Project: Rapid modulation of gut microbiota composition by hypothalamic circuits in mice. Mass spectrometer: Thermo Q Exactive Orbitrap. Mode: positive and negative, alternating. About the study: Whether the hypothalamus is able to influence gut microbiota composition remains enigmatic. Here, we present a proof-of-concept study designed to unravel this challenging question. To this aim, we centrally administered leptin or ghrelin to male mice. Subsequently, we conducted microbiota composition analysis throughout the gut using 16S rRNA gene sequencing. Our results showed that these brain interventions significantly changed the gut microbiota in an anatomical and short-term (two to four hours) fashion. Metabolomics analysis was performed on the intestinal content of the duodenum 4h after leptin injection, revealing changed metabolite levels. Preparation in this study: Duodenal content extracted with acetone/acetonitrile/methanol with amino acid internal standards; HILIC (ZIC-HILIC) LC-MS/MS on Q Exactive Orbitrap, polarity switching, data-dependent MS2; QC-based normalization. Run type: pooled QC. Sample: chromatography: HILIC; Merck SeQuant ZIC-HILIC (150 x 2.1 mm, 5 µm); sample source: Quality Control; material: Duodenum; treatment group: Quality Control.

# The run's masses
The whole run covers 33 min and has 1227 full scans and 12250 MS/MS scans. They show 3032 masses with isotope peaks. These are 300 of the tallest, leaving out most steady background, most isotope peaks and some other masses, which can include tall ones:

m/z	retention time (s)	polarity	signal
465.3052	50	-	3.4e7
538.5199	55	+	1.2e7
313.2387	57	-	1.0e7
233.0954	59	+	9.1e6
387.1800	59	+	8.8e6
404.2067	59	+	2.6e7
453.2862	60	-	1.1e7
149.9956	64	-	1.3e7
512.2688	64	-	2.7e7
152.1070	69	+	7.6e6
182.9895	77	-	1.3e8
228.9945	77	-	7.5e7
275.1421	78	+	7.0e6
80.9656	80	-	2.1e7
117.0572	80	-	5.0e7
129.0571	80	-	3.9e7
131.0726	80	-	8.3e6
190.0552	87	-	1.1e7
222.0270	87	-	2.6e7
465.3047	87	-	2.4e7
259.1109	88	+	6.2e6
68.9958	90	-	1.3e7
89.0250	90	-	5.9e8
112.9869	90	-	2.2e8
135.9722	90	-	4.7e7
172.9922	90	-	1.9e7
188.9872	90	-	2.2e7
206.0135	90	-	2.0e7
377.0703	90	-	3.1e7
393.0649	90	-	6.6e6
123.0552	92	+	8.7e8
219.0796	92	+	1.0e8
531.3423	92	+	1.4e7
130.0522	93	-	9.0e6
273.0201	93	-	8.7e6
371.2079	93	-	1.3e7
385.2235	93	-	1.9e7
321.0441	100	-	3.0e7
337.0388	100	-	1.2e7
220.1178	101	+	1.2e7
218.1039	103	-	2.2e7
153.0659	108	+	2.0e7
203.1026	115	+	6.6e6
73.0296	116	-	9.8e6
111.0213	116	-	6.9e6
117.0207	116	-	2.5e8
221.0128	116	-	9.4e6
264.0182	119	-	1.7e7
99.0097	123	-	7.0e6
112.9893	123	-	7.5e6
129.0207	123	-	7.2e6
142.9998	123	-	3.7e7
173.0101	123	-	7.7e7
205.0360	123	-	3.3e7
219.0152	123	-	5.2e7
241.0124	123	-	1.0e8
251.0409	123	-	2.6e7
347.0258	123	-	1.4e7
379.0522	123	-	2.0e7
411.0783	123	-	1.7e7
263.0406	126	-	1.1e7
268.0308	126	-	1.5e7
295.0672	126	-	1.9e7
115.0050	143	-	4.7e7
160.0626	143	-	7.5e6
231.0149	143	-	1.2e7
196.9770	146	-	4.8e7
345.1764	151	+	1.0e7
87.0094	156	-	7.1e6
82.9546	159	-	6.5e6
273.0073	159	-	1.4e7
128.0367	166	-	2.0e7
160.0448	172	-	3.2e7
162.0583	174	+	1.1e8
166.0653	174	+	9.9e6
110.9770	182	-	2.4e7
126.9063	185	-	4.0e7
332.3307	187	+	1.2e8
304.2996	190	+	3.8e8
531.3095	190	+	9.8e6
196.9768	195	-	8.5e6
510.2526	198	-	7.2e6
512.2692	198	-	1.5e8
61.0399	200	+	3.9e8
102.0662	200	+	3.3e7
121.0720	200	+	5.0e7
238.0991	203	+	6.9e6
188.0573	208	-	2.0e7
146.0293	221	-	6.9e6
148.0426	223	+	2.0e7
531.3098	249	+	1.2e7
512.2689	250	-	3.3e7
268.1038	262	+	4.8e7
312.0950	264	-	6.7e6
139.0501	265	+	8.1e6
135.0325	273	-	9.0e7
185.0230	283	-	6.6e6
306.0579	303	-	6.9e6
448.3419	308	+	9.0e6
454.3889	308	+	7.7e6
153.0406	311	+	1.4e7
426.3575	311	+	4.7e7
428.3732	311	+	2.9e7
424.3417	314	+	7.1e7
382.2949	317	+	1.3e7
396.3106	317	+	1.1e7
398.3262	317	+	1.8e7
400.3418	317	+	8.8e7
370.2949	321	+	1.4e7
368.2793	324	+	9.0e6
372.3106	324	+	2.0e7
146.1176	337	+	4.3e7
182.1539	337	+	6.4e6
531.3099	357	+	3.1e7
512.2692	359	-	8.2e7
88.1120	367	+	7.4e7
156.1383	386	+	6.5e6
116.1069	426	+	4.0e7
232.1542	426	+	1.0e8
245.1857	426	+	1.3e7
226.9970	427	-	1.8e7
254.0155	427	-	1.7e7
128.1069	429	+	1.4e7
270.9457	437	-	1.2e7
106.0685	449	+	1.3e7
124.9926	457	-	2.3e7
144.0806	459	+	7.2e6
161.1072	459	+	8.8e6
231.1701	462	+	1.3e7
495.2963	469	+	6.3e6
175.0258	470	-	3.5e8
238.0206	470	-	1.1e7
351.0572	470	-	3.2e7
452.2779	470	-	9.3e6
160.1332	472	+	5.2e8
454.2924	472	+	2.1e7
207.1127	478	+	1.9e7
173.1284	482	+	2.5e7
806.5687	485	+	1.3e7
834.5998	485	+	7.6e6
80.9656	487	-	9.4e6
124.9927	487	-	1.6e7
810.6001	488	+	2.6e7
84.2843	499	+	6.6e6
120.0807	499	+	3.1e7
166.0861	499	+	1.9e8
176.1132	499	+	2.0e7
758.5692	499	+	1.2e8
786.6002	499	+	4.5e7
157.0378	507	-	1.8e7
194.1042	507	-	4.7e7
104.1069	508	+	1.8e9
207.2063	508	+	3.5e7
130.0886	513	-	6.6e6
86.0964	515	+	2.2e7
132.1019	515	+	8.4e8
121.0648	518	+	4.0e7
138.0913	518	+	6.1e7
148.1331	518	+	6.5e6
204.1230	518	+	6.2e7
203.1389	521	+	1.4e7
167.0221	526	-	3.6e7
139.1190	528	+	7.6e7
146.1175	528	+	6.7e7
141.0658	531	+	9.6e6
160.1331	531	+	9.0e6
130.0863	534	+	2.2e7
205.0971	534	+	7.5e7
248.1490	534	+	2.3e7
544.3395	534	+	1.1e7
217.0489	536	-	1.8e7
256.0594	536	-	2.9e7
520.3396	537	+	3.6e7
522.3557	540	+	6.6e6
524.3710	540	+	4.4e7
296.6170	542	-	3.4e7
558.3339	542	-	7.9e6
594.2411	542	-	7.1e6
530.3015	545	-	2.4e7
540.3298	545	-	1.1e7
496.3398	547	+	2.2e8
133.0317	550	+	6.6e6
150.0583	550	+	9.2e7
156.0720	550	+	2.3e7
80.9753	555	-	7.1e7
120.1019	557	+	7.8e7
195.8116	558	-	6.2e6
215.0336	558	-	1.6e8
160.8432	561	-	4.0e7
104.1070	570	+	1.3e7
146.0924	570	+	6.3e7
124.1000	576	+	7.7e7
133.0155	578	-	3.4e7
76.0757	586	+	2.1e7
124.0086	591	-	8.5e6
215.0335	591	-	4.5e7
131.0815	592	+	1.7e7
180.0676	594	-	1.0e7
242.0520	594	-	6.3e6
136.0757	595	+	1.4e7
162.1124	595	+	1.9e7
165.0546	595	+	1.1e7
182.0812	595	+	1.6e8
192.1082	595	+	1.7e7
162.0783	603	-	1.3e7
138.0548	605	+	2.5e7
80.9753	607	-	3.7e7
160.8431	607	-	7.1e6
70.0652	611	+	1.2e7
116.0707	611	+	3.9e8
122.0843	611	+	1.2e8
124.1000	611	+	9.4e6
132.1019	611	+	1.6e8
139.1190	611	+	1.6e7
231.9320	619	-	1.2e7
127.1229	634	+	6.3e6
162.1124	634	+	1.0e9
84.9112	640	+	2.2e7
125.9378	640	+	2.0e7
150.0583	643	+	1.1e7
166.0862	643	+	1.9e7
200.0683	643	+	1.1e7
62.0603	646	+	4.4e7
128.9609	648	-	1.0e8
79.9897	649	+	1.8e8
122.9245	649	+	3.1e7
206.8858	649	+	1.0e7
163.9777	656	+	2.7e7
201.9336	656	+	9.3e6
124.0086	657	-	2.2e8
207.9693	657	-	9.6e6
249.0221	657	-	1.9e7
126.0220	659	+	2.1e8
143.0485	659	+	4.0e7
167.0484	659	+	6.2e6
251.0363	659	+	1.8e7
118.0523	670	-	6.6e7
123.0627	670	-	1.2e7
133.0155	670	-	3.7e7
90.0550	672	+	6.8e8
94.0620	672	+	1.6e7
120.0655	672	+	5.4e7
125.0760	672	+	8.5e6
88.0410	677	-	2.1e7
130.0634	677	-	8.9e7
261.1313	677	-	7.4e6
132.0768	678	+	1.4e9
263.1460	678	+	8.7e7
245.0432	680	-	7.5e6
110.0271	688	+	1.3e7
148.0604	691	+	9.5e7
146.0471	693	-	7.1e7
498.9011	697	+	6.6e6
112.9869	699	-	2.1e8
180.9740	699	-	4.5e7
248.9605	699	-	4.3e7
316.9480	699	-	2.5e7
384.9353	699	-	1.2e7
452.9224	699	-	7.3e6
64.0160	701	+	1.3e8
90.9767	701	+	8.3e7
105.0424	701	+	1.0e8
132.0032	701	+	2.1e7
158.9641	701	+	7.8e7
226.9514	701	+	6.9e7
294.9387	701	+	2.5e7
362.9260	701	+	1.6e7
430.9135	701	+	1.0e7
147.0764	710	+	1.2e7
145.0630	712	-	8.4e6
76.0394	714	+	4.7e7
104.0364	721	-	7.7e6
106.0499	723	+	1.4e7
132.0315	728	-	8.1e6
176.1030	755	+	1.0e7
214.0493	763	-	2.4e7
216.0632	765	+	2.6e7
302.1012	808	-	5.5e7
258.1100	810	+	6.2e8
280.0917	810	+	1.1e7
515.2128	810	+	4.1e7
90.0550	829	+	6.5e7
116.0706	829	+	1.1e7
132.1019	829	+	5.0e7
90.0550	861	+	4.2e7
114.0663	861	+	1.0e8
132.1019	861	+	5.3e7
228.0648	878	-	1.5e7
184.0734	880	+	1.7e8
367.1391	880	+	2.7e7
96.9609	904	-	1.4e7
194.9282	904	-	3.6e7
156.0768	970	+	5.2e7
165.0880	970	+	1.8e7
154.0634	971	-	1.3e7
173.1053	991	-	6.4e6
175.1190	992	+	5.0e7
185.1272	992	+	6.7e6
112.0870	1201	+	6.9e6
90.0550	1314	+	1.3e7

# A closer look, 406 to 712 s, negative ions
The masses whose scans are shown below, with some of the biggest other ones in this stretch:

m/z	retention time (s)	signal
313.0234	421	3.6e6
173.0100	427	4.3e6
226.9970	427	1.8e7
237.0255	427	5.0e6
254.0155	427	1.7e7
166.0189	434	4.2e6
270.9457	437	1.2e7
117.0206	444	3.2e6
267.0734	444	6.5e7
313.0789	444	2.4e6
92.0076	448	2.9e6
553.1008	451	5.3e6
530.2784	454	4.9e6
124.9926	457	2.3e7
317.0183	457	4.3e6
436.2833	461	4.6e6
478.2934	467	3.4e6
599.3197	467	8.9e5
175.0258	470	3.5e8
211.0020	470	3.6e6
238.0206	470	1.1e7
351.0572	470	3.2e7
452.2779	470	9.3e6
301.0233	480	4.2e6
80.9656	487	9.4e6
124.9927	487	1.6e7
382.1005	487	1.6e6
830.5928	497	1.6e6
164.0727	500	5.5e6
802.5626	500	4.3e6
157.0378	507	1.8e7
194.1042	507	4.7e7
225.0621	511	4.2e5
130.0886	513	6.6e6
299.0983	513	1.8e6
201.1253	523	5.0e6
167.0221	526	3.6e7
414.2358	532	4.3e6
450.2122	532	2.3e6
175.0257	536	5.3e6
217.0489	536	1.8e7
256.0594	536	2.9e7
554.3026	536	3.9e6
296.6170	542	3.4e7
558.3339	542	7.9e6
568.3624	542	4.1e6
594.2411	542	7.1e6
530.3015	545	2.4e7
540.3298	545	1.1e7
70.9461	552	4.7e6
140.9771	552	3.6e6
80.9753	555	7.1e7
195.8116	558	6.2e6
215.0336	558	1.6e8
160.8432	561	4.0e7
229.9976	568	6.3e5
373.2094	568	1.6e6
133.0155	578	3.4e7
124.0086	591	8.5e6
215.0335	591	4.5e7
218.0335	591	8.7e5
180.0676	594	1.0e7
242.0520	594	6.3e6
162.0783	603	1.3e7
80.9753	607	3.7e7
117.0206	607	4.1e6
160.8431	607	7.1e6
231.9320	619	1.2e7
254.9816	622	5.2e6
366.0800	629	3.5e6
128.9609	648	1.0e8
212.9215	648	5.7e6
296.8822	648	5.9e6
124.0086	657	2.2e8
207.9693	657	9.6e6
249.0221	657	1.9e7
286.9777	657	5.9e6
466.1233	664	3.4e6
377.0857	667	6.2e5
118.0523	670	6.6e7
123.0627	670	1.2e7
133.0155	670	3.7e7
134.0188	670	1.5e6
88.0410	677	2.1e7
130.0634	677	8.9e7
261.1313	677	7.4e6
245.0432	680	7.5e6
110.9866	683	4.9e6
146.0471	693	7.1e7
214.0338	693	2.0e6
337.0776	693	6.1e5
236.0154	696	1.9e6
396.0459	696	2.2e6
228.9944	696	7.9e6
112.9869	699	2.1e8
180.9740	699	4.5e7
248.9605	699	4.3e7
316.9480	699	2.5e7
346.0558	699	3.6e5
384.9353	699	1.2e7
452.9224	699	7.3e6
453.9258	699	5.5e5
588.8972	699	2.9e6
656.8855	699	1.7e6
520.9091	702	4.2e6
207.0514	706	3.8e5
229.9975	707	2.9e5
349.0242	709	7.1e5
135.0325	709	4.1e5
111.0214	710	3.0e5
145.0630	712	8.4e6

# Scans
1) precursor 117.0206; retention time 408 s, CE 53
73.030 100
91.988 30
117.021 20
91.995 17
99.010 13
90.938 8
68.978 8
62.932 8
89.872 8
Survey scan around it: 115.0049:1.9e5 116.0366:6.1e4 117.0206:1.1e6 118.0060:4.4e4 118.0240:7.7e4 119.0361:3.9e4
Precursor loses H2O to 99.010. Low-mass fragments fit 73.030 C3H5O2-.

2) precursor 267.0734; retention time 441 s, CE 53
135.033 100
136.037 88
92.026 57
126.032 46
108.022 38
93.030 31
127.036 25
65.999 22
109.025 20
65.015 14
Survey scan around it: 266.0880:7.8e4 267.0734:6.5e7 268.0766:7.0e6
[M-H]- of C10H12N4O5, probably Inosine, O=c1nc[nH]c2c1ncn2C1OC(CO)C(O)C1O. Confidence 0.72.
Ranked candidates for C10H12N4O5 [M-H]-: Inosine, O=c1nc[nH]c2c1ncn2C1OC(CO)C(O)C1O: 0.72; 2-(hydroxymethyl)-5-(7H-purin-6-yloxy)oxolane-3,4-diol, OCC1OC(Oc2ncnc3nc[nH]c23)C(O)C1O: 0.04; not listed: 0.24
Peak formulas, by exact mass: 65.015 = C3HN2-; 65.999 = C3NO-; 92.026 = C4H2N3-; 108.022 = C6H4O2-•; 126.032 = C6H6O3-•; 135.033 = C7H5NO2-•

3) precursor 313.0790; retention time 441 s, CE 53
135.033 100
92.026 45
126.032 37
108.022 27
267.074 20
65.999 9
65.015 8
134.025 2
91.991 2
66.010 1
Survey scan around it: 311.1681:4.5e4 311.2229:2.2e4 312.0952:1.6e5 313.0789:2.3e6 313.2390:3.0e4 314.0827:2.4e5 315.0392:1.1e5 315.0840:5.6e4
Comes out with scan 2, and the two masses fit one molecule, C10H12N4O5, as [M-H]- there and [M+HCOO]- here. That would make the ion C11H13N4O7-.
Peak formulas, by exact mass: 65.015 = C3HN2-; 65.999 = C3NO-; 92.026 = C4H2N3-; 108.022 = C6H4O2-•; 126.032 = C6H6O3-•; 135.033 = C7H5NO2-•; 267.074 = C10H11N4O5-

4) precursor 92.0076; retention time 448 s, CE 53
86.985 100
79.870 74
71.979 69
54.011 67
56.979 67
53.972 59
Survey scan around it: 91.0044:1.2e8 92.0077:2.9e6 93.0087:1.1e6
Likely inorganic or metal-containing ion. Confidence 0.65.

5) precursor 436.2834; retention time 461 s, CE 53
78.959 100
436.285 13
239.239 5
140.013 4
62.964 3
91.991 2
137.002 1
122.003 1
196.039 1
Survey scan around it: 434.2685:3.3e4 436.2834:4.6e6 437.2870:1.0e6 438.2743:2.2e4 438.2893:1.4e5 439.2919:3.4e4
Ion C21H43NO6P-, likely [M-H]- of C21H44NO6P; structure open. Confidence 1.00.
Peak formulas, by exact mass: 78.959 = O3P-; 239.239 = C16H31O-; 436.285 = precursor

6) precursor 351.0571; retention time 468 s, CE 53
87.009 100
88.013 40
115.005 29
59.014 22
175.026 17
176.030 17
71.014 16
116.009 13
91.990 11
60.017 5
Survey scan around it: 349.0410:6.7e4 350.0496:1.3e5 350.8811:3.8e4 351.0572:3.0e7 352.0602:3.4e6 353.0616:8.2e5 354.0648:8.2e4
Ion formula C12H15O12-; adduct and structure open. Confidence 1.00.
Peak formulas, by exact mass: 59.014 = C2H3O2-; 71.014 = C3H3O2-; 87.009 = C3H3O3-; 175.026 = C6H7O6-

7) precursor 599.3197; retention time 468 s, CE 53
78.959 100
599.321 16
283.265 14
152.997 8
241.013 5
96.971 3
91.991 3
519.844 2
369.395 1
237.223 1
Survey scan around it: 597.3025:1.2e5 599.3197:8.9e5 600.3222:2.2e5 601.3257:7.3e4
Lipid: LPI 18:0 (C27H53O12P, [M-H]-). Branching and the place of the chain on the backbone are not determined.
Peak formulas, by exact mass: 78.959 = O3P-; 152.997 = C3H6O5P-; 241.013 = C6H10O8P-; 283.265 = C18H35O2-; 599.321 = precursor

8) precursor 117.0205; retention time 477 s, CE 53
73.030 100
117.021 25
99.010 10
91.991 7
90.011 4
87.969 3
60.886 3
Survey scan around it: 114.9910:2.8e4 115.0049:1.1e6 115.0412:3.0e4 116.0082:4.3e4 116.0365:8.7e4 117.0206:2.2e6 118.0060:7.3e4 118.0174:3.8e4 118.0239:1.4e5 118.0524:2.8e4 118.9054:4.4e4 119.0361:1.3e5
Tentative composition C5HN4-. This ion alone may not settle the call.

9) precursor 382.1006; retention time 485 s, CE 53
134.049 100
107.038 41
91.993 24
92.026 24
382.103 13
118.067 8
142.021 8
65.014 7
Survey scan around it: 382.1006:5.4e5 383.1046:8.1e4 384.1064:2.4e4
Ion formula C14H16N5O8-; adduct and structure open. Confidence 1.00. Likely class: Purine nucleosides.
Ranked candidates for C14H17N5O8 [M-H]-: S-N6-succinyladenosine, O=C(O)CC(Nc1ncnc2c1ncn2C1OC(CO)C(O)C1O)C(=O)O: 0.37; not listed: 0.63
Peak formulas, by exact mass: 65.014 = C3HN2-; 92.026 = C4H2N3-; 107.038 = C6H5NO-•; 134.049 = C7H6N2O-•; 382.103 = precursor

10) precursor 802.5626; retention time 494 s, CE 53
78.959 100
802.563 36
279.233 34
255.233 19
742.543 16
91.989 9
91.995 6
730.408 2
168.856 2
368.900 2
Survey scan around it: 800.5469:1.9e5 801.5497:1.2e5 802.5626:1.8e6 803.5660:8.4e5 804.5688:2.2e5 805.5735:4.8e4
[M+HCOO]- of PC 16:0_18:2, C42H80NO8P (rule-based lipid annotation). Double-bond positions are not determined.
Peak formulas, by exact mass: 78.959 = O3P-; 255.233 = C16H31O2-; 279.233 = C18H31O2-; 802.563 = precursor

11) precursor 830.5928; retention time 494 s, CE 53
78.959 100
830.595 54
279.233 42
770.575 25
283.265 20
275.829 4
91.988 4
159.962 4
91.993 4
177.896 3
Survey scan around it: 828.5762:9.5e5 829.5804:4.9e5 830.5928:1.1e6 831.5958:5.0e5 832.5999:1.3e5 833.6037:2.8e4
[M+HCOO]- of PC 18:0_18:2, C44H84NO8P (rule-based lipid annotation).
Peak formulas, by exact mass: 78.959 = O3P-; 279.233 = C18H31O2-; 283.265 = C18H35O2-; 830.595 = precursor

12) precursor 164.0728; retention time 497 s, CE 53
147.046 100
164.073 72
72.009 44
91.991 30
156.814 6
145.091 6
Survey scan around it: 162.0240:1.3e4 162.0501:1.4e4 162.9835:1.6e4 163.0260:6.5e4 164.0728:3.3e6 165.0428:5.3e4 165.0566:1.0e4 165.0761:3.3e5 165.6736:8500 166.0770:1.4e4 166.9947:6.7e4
Precursor loses NH3 to 147.046. Low-mass fragments fit 72.009 C2H2NO2-.

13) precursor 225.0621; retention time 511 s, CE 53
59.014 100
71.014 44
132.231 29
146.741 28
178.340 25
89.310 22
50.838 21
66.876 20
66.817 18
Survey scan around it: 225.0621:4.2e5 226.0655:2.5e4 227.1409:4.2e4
Tentative composition C7H13O8-. Much of the strong signal is not assigned to this ion.

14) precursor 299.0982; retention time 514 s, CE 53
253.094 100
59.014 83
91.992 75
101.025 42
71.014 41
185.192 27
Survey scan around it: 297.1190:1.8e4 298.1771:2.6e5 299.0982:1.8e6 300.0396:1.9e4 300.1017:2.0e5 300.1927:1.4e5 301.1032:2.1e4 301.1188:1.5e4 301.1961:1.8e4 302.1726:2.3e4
Ion formula C10H19O10-; adduct and structure open. Confidence 1.00.
Peak formulas, by exact mass: 59.014 = C2H3O2-; 71.014 = C3H3O2-; 101.025 = C4H5O3-; 253.094 = C9H17O8-

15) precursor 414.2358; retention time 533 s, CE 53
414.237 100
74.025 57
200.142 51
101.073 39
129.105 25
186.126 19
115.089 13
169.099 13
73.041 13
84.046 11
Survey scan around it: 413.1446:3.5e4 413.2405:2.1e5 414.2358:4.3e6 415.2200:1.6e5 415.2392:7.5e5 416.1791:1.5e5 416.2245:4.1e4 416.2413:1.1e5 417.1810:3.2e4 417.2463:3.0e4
Ion C18H32N5O6-, likely [M-H]- of C18H33N5O6; structure open. Confidence 0.95.
Ranked candidates for C18H33N5O6 [M-H]-: CCC(C)C(N)C(=O)NCC(=O)NC(C(=O)NC(C)C(=O)NCC(=O)O)C(C)C: 0.15; CC(NC(=O)C(N)C(C)C)C(=O)NC(C(=O)NC(C)C(=O)NCC(=O)O)C(C)C: 0.07; CC(C)CC(N)C(=O)NCC(=O)NC(C(=O)NC(C)C(=O)NCC(=O)O)C(C)C (in silico): 0.03; not listed: 0.75
Peak formulas, by exact mass: 73.041 = C2H5N2O-; 74.025 = C2H4NO2-; 84.046 = C4H6NO-; 101.073 = C4H9N2O-; 169.099 = C8H13N2O2-; 200.142 = C9H18N3O2-; 414.237 = precursor

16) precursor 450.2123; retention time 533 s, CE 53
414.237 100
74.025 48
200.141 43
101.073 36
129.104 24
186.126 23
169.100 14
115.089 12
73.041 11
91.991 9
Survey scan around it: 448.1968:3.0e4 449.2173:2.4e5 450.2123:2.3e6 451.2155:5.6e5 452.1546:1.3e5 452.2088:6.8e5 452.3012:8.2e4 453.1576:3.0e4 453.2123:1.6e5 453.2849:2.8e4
Elutes with scan 15, and the two masses fit one molecule, C18H33N5O6, as [M-H]- there and [M+Cl]- here. So this ion is probably C18H33ClN5O6-.
Ranked candidates for C18H33N5O6 [M+Cl]-: CCC(C)C(N)C(=O)NCC(=O)NC(C(=O)NC(C)C(=O)NCC(=O)O)C(C)C: 0.10; CC(C)CC(N)C(=O)NCC(=O)NC(C(=O)NC(C)C(=O)NCC(=O)O)C(C)C (in silico): 0.08; not listed: 0.82
Peak formulas, by exact mass: 73.041 = C2H5N2O-; 74.025 = C2H4NO2-; 91.991 = C2H3ClNO-; 129.104 = C6H13N2O-; 186.126 = C8H16N3O2-; 200.141 = C9H18N3O2-; 414.237 = C18H32N5O6-

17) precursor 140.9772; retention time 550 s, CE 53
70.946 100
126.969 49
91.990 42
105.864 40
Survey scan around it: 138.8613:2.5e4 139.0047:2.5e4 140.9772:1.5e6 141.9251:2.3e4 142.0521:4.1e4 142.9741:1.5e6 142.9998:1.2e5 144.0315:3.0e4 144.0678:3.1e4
Likely inorganic or metal-containing ion. Confidence 0.65.

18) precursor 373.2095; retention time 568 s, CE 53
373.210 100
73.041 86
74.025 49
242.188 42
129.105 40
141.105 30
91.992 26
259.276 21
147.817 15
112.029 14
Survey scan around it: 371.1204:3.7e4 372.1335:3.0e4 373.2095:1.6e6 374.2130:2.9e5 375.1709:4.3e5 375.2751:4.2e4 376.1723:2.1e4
Ion C16H29N4O6-, likely [M-H]- of C16H30N4O6; structure open. Confidence 0.97. Likely class: Polypeptides.
Ranked candidates for C16H30N4O6 [M-H]-: CC(C)CC(NC(=O)CN)C(=O)NC(C(=O)NC(CO)C(=O)O)C(C)C (in silico): 0.06; CCC(C)C(NC(=O)CN)C(=O)NC(C(=O)NC(CO)C(=O)O)C(C)C (in silico): 0.05; not listed: 0.89
Peak formulas, by exact mass: 73.041 = C2H5N2O-; 74.025 = C2H4NO2-; 112.029 = C4H4N2O2-•; 242.188 = C12H24N3O2-; 373.210 = precursor

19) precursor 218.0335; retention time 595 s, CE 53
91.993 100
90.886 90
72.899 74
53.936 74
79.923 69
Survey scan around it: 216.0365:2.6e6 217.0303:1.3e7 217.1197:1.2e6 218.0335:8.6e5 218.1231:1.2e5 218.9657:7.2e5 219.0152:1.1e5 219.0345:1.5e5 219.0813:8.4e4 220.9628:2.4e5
Likely inorganic or metal-containing ion. Confidence 0.65.

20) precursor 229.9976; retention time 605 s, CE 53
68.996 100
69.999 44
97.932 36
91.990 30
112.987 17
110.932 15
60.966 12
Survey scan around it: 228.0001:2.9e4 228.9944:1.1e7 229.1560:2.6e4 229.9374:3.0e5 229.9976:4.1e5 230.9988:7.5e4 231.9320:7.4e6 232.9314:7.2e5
Ion formula C4H3F6O4-; adduct and structure open. The selected precursor is its M+1 isotope peak.

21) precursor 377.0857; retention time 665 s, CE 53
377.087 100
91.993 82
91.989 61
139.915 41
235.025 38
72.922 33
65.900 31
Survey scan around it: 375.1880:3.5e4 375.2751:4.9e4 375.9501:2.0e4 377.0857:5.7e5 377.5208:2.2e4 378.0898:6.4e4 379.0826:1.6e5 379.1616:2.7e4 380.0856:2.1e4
Tentative composition C12H22ClO11-. This scan alone may not settle the call. Much of the strong signal is not assigned to this ion.

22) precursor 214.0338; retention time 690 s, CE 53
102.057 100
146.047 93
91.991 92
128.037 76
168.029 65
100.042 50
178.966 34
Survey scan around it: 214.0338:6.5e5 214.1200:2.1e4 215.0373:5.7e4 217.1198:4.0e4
Tentative composition C6H9NNaO6-. This ion alone may not settle the call.

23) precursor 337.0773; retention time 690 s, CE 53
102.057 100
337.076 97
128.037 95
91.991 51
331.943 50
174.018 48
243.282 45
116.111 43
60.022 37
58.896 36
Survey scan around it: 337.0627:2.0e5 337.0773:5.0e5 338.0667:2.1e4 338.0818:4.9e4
Tentative composition C12H17O11-. This scan alone may not settle the call. Much of the strong signal is not assigned to this ion.

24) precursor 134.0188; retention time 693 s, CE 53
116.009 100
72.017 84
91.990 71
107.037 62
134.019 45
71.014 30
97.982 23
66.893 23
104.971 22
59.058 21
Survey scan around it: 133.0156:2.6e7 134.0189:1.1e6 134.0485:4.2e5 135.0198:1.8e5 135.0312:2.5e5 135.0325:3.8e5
Tentative composition C5HN4O-. The selected precursor is its M+1 isotope peak.

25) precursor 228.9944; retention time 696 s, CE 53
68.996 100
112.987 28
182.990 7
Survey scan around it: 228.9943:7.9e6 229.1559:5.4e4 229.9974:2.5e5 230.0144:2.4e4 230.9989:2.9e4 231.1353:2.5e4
Tentative composition C4H3F6O4-. Confidence 0.84.
Peak formulas, by exact mass: 68.996 = CF3-; 182.990 = C3HF6O2-

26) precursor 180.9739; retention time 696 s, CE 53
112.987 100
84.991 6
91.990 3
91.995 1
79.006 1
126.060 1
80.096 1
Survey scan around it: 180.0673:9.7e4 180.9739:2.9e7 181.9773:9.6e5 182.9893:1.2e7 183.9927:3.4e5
Likely inorganic or metal-containing ion. This scan alone may not settle the call. Confidence 0.78.

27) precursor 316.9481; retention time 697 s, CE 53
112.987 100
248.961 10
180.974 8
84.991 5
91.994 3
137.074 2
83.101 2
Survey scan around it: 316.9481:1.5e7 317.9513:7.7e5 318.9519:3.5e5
Probably not a sample metabolite as such: salt cluster ion, C5HO6F6Na2-. Confidence 0.95.

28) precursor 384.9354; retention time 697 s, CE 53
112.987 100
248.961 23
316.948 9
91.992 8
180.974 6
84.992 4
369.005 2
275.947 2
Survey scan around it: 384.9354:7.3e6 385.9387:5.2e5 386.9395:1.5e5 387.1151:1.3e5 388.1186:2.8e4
Probably not a sample metabolite as such: salt cluster ion, C6O6F9Na2-. Confidence 0.96.

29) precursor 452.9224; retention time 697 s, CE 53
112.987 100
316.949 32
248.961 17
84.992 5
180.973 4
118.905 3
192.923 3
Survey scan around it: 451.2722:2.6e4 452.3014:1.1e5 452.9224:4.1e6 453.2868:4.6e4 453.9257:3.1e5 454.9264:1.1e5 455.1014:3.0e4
Likely inorganic or metal-containing ion. Confidence 0.80.

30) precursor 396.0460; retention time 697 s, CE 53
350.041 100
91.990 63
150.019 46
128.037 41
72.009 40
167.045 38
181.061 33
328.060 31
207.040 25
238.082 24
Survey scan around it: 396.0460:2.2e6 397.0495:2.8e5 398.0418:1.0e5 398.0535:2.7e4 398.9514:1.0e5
Probably not a sample metabolite as such: magnesium adduct ion, MgC14H15N3O7Cl-. Confidence 0.53.

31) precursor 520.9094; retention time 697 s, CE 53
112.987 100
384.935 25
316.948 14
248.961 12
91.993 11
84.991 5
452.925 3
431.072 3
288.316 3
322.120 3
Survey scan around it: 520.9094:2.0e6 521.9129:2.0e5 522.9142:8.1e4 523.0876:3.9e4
Likely inorganic or metal-containing ion. Confidence 0.80.

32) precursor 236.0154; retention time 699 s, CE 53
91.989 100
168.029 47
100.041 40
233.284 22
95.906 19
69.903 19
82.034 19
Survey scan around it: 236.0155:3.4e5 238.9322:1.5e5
Probably not a sample metabolite as such: salt cluster ion, C6H8NO6Na2-. This scan alone may not settle the call. Confidence 0.95.

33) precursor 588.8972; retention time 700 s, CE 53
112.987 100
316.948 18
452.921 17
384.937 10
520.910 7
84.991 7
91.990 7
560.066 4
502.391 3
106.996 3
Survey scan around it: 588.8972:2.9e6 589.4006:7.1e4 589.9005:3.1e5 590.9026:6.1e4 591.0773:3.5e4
Likely inorganic or metal-containing ion. Confidence 0.80.

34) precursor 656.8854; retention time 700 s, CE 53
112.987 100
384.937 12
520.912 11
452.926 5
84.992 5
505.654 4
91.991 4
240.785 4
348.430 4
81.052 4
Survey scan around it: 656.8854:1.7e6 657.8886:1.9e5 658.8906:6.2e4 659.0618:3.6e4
Likely inorganic or metal-containing ion. Confidence 0.80.

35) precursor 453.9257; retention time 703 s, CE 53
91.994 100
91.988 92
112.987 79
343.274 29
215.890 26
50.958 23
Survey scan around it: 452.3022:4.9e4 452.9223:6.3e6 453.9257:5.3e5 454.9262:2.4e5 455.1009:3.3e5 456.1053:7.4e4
Likely inorganic or metal-containing ion. This scan alone may not settle the call. Confidence 0.77.

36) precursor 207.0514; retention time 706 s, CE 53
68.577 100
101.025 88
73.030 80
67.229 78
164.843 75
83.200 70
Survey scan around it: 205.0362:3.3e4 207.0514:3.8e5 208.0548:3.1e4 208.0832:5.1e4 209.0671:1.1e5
Ion formula C7H11O7-; adduct and structure open. This scan alone may not settle the call. Much of the strong signal is not assigned to this ion.

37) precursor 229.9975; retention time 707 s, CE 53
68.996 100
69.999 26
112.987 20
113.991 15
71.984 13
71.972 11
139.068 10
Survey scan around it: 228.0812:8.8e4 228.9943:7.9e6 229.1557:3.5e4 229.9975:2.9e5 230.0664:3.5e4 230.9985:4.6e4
Ion formula C4H3F6O4-; adduct and structure open. Confidence 0.95. Likely class: Organooxygen compounds. The selected precursor is its M+1 isotope peak.

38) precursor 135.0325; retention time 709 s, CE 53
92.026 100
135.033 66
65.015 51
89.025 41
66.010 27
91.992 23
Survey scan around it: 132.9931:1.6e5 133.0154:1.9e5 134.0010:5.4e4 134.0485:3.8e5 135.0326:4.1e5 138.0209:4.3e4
Precursor loses HNCO to 92.026.

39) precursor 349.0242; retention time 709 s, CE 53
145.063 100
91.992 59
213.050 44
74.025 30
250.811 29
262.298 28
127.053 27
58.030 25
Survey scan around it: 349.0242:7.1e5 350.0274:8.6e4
Low-mass fragments fit 74.025 C2H4NO2-, 58.030 C2H4NO-. Often a marker: 74.025 (glycinate); isomers are possible.

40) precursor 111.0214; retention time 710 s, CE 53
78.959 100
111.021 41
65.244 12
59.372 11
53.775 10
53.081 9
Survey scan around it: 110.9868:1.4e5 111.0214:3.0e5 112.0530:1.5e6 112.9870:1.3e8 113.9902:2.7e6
Likely inorganic or metal-containing ion. This scan alone may not settle the call. Confidence 0.78.

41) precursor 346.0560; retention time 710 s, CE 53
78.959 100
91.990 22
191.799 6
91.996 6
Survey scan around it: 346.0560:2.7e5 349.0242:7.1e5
Ion C10H13N5O7P-, likely [M-H]- of C10H14N5O7P; structure open. Confidence 0.86.
Peak formulas, by exact mass: 78.959 = O3P-

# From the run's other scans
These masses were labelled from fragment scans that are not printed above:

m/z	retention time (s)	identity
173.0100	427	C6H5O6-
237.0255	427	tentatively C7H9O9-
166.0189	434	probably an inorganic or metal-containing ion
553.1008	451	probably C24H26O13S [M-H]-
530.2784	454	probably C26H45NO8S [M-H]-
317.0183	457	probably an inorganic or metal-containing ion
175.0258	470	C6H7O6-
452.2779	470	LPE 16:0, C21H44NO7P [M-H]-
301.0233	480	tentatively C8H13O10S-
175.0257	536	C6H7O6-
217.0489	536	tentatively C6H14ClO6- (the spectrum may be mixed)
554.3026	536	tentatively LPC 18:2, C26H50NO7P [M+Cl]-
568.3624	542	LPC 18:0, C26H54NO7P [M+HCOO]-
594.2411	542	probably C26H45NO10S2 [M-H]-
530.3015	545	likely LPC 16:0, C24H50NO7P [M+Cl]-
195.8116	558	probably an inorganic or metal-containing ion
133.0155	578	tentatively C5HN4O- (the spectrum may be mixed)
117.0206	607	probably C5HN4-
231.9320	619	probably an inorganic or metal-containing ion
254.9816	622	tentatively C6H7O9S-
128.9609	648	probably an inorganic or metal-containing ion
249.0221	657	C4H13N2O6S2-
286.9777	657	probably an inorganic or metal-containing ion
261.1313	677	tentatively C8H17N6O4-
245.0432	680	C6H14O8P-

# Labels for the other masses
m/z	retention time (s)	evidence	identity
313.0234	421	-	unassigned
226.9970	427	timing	probably [M+Cl]- of the molecule that gives 237.0255 (tentatively C6H8O7)
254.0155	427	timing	probably [M+NO3]- of the molecule that gives 237.0255 (tentatively C6H8O7)
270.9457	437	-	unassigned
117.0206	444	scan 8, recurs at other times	tentatively C5HN4- (perhaps background, or a peak's tail)
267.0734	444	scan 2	likely Inosine, C10H12N4O5 [M-H]-
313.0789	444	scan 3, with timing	probably [M+HCOO]- of the molecule that gives 267.0734 (likely Inosine)
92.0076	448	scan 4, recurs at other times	probably an inorganic or metal-containing ion (perhaps background, or a peak's tail)
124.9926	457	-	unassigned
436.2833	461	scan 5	probably C21H44NO6P [M-H]-
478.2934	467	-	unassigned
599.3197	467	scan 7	LPI 18:0, C27H53O12P [M-H]-
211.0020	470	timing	probably [M+Cl]- of the molecule that gives 175.0258 (C6H8O6)
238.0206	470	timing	probably [M+NO3]- of the molecule that gives 175.0258 (C6H8O6)
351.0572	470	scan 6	C12H15O12-
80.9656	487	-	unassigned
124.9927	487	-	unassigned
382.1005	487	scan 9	C14H16N5O8-
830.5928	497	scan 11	PC 18:0_18:2, C44H84NO8P [M+HCOO]-
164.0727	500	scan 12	unassigned
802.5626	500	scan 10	PC 16:0_18:2, C42H80NO8P [M+HCOO]-
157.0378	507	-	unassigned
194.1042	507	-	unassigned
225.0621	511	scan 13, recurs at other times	tentatively C7H13O8- (the spectrum may be mixed) (perhaps background, or a peak's tail)
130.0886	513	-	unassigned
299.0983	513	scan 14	C10H19O10-
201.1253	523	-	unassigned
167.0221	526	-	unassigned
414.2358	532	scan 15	probably C18H33N5O6 [M-H]-
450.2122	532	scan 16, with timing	probably [M+Cl]- of the molecule that gives 414.2358 (C18H33N5O6)
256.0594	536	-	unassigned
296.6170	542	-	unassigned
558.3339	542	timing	probably [M+Cl]- of the molecule that gives 568.3624 (LPC 18:0)
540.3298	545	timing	probably [M+HCOO]- of the molecule that gives 530.3015 (likely LPC 16:0)
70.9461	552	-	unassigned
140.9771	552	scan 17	probably an inorganic or metal-containing ion
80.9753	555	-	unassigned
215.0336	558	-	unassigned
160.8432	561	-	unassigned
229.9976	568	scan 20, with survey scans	probably an isotope peak of 226.9969
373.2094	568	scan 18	probably C16H30N4O6 [M-H]-
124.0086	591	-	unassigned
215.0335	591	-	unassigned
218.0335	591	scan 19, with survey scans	probably an isotope peak of 215.0335
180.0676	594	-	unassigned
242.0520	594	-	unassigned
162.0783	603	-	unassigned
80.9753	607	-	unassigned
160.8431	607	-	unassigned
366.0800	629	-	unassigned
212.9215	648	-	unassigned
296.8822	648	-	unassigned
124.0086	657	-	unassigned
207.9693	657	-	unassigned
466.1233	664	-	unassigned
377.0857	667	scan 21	tentatively C12H22ClO11- (the spectrum may be mixed)
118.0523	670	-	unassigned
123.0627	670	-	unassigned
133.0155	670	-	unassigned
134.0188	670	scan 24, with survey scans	probably an isotope peak of 133.0155
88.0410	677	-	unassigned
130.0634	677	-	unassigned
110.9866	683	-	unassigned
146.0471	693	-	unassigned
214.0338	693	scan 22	tentatively C6H9NNaO6-
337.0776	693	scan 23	tentatively C12H17O11- (the spectrum may be mixed)
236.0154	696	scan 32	probably a salt cluster ion
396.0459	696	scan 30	probably a magnesium adduct ion
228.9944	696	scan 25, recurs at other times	tentatively C4H3F6O4- (perhaps background, or a peak's tail)
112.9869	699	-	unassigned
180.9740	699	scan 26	probably an inorganic or metal-containing ion
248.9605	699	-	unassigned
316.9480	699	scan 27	probably a salt cluster ion
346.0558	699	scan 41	probably C10H14N5O7P [M-H]-
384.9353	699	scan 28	probably a salt cluster ion
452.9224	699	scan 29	probably an inorganic or metal-containing ion
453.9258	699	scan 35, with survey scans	probably an isotope peak of 452.9224
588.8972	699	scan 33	probably an inorganic or metal-containing ion
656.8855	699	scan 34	probably an inorganic or metal-containing ion
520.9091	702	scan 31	probably an inorganic or metal-containing ion
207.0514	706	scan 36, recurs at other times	probably C7H11O7- (the spectrum may be mixed) (perhaps background, or a peak's tail)
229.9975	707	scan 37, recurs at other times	perhaps an isotope peak of C4H3F6O4- (perhaps background, or a peak's tail)
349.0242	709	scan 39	unassigned
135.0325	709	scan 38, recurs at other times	unassigned (perhaps background, or a peak's tail)
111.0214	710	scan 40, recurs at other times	probably an inorganic or metal-containing ion (perhaps background, or a peak's tail)
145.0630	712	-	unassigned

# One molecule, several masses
- At 427 s, 3 masses probably come from one molecule, C6H8O7: 237.0255 [M+HCOO]-, 226.9970 [M+Cl]- and 254.0155 [M+NO3]-.
- At 444 s, 2 masses probably come from one molecule, likely Inosine (C10H12N4O5): 267.0734 [M-H]- and 313.0789 [M+HCOO]-.
- At 470 s, 3 masses probably come from one molecule, C6H8O6: 175.0258 [M-H]-, 211.0020 [M+Cl]- and 238.0206 [M+NO3]-.
- At 532 s, 2 masses probably come from one molecule, C18H33N5O6: 414.2358 [M-H]- and 450.2122 [M+Cl]-.
- At 542 s, 2 masses probably come from one molecule, LPC 18:0 (C26H54NO7P): 568.3624 [M+HCOO]- and 558.3339 [M+Cl]-.
- At 545 s, 2 masses probably come from one molecule, likely LPC 16:0 (C24H50NO7P): 530.3015 [M+Cl]- and 540.3298 [M+HCOO]-.